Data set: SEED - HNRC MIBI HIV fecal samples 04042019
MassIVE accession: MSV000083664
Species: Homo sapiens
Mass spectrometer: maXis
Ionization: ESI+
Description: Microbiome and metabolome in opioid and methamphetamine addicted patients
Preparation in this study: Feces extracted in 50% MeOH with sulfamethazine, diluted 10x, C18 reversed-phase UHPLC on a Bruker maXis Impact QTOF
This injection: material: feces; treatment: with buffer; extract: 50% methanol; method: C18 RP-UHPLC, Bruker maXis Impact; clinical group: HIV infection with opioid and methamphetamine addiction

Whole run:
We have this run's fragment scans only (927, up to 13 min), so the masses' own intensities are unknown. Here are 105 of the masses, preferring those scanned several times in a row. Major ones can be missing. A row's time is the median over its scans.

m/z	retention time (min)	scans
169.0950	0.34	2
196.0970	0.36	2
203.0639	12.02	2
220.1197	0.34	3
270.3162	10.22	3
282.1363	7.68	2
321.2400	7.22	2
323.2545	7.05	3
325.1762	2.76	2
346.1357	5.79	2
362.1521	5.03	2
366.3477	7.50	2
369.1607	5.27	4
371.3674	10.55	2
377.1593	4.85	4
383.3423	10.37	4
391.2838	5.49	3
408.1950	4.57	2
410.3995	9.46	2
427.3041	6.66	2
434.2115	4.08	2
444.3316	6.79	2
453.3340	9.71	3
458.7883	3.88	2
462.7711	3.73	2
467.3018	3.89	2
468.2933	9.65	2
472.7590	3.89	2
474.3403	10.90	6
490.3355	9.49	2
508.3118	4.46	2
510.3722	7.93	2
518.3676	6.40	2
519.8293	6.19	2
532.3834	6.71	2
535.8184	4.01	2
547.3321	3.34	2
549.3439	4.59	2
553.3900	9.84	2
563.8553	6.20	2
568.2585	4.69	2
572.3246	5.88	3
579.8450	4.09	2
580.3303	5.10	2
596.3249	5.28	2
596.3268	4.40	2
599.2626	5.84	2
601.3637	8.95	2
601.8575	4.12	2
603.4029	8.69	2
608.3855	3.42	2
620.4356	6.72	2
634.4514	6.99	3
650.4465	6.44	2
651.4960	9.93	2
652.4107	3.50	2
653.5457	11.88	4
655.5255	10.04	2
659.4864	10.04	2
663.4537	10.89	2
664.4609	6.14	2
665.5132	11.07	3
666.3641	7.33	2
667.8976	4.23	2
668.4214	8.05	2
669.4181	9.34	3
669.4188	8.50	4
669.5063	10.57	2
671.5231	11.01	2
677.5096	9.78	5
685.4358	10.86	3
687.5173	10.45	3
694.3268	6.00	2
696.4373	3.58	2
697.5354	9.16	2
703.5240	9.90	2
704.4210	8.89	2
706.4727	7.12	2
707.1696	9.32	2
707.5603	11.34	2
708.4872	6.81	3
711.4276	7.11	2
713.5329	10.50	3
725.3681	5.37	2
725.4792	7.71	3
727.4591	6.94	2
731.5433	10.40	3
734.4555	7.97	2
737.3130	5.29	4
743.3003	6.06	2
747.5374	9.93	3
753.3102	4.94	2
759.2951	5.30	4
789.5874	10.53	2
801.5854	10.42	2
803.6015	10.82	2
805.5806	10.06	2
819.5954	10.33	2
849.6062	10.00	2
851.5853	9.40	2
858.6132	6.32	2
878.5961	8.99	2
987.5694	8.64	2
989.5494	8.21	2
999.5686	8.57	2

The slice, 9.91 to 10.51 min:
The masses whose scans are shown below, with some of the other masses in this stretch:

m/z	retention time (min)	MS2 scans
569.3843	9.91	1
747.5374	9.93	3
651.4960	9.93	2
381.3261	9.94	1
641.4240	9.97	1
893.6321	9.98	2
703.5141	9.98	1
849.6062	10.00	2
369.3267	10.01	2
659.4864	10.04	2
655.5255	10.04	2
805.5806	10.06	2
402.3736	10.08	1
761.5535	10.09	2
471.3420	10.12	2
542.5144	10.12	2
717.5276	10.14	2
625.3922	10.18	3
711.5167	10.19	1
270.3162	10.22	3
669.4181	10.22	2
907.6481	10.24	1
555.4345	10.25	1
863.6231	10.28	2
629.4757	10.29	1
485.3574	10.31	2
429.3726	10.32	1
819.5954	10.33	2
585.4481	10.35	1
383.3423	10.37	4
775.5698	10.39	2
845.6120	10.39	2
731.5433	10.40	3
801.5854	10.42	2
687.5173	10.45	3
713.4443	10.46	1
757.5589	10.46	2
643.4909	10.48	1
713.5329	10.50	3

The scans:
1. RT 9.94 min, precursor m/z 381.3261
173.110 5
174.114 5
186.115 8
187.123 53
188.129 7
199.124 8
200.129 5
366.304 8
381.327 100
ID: Formula candidates: C26H41N2+ 0.62. Under C26H41N2+: assigned ions: 199.124 C13H15N2+, 187.123 C12H15N2+.

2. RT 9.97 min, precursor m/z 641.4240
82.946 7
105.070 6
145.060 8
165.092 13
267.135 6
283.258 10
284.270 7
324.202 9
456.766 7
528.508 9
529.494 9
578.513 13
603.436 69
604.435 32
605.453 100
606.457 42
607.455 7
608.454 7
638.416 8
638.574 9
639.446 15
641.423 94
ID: Small ions: 105.070 C8H9+.

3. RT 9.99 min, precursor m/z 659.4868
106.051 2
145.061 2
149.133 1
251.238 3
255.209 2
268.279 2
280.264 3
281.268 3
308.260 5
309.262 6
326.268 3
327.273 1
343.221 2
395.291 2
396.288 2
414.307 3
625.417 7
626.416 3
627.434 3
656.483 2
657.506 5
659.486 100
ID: Small ions: 149.133 C11H17+, 145.061 C5H9N2O3+.

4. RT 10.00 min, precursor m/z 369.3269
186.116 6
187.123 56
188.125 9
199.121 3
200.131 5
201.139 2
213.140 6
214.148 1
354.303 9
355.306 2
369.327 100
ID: Ion formula probably C25H41N2+.
Assigned peaks:
- 369.327: precursor
- 354.303: C24H38N2+•
- 213.140: C14H17N2+
- 187.123: C12H15N2+
- 186.116: C12H14N2+•

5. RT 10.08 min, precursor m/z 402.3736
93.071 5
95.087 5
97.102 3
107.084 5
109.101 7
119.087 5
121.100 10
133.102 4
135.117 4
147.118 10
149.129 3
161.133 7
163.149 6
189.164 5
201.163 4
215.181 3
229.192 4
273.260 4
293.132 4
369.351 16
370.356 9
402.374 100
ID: Ion formula probably C27H48NO+. Class: Steroids and steroid derivatives.
Assigned peaks:
- 402.374: precursor
- 273.260: C20H33+
- 215.181: C16H23+
- 189.164: C14H21+
- 163.149: C12H19+
- 161.133: C12H17+
- 147.118: C11H15+
- 135.117: C10H15+
- 133.102: C10H13+
- 119.087: C9H11+
- 109.101: C8H13+
- 97.102: C7H13+
- 95.087: C7H11+
- 93.071: C7H9+

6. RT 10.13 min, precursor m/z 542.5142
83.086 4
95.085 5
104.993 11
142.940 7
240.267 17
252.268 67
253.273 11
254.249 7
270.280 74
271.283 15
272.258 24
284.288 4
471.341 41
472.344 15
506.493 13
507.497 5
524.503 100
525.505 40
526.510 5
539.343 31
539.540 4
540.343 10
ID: Composition C33H68NO4+; not identified further. This scan alone may not settle the call.

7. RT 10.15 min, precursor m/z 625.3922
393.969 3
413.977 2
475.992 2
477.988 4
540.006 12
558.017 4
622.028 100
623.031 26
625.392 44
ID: Ion formula probably C34H57O10+. This spectrum alone may not be enough to confirm it. Much of the strong signal is not assigned to this ion.

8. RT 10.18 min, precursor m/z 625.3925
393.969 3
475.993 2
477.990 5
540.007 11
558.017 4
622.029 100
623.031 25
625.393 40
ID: Ion formula probably C34H57O10+. This spectrum alone may not be enough to confirm it. Much of the strong signal is not assigned to this ion.

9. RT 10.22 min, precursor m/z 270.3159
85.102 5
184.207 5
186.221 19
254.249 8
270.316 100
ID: Composition C18H40N+; not identified further.

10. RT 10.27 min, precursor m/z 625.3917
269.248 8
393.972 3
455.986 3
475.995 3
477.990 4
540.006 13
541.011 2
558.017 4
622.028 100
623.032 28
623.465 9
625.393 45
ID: Ion formula probably C32H58NaO10+. Another ion of the same compound would help confirm this. Much of the strong signal is not assigned to this ion.

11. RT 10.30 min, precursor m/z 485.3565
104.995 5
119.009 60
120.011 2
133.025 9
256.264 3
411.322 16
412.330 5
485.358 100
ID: Formula candidates: C26H49N2O6+ 0.09.

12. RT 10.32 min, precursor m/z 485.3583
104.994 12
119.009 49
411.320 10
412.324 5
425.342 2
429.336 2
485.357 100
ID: Ion formula probably C26H49N2O6+. Another ion of the same compound would help confirm this.
Assigned peaks:
- 485.357: precursor
- 429.336: C23H45N2O5+ (loss of C3H4O)
- 119.009: C2H3N2O4+

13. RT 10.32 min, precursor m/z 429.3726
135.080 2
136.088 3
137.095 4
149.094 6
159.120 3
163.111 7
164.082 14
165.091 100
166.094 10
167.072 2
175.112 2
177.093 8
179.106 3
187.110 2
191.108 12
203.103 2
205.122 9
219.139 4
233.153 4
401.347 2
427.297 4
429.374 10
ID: Likely formula C29H48O2 ([M+H]+, ion C29H49O2+).
Assigned peaks:
- 429.374: precursor
- 233.153: C15H21O2+
- 219.139: C14H19O2+
- 205.122: C13H17O2+
- 191.108: C12H15O2+
- 165.091: C10H13O2+
- 163.111: C11H15O+

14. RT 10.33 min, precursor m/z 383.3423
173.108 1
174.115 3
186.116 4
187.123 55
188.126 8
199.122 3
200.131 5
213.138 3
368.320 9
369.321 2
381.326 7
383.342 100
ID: Ion formula probably C26H43N2+.
Assigned peaks:
- 383.342: precursor
- 368.320: C25H40N2+•
- 199.122: C13H15N2+
- 187.123: C12H15N2+

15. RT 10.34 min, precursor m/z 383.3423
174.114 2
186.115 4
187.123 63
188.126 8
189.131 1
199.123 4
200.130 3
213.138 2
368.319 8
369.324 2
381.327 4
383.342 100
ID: Ion formula probably C26H43N2+. This scan alone may not settle the call.
Assigned peaks:
- 383.342: precursor
- 368.319: C25H40N2+•
- 199.123: C13H15N2+
- 187.123: C12H15N2+

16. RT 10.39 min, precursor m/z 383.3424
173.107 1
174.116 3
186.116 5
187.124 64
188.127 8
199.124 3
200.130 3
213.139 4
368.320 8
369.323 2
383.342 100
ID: Ion formula probably C26H43N2+.
Assigned peaks:
- 383.342: precursor
- 368.320: C25H40N2+•
- 213.139: C14H17N2+
- 199.124: C13H15N2+
- 187.124: C12H15N2+

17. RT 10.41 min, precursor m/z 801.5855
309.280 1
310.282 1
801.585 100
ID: Likely formula C46H82O9 ([M+Na]+, ion C46H82NaO9+). Another ion of the same compound would help confirm this.
Assigned peaks:
- 801.585: precursor
- 309.280: C20H37O2+

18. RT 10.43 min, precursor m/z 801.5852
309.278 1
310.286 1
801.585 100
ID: Likely formula C46H82O9 ([M+Na]+, ion C46H82NaO9+). Another ion of the same compound would help confirm this.
Assigned peaks:
- 801.585: precursor
- 309.278: C18H38NaO2+

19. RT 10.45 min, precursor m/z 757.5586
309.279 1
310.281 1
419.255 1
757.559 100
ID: Ion formula probably C44H78NaO8+. Another ion of the same compound would help confirm this.

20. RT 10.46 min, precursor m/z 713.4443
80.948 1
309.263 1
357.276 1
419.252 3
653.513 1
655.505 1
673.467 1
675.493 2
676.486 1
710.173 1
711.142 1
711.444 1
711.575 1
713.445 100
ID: Ion formula probably C36H66NaO12+. Another ion of the same compound would help confirm this.

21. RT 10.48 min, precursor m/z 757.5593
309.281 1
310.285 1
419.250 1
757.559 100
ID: Ion formula probably C44H78NaO8+. Another ion of the same compound would help confirm this.

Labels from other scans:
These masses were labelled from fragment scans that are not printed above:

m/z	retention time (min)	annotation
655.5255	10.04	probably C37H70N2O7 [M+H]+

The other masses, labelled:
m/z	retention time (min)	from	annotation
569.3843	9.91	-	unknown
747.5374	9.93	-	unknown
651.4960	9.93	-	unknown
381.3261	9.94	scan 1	unknown
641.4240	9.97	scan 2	unknown
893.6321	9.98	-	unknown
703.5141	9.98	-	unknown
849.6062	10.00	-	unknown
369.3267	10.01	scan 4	tentatively C25H41N2+
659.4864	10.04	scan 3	unknown
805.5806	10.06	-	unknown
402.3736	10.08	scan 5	tentatively C27H48NO+
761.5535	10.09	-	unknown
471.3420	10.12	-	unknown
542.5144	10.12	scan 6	probably C33H68NO4+
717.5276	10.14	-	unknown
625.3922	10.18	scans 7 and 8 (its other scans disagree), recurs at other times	tentatively C34H57O10+ (the spectrum may be mixed) (perhaps background, or a peak's tail)
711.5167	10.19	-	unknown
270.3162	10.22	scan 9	probably C18H40N+
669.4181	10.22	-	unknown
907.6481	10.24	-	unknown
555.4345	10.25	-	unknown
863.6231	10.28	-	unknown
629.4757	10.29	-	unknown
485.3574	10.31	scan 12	tentatively C26H49N2O6+
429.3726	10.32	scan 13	probably C29H48O2 [M+H]+
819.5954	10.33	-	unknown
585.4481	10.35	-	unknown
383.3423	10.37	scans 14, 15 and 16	tentatively C26H43N2+
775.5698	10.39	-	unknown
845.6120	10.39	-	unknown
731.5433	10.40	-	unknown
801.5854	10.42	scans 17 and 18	probably C46H82O9 [M+Na]+
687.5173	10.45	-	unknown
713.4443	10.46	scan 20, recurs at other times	tentatively C36H66NaO12+ (perhaps background, or a peak's tail)
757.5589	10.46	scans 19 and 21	tentatively C44H78NaO8+
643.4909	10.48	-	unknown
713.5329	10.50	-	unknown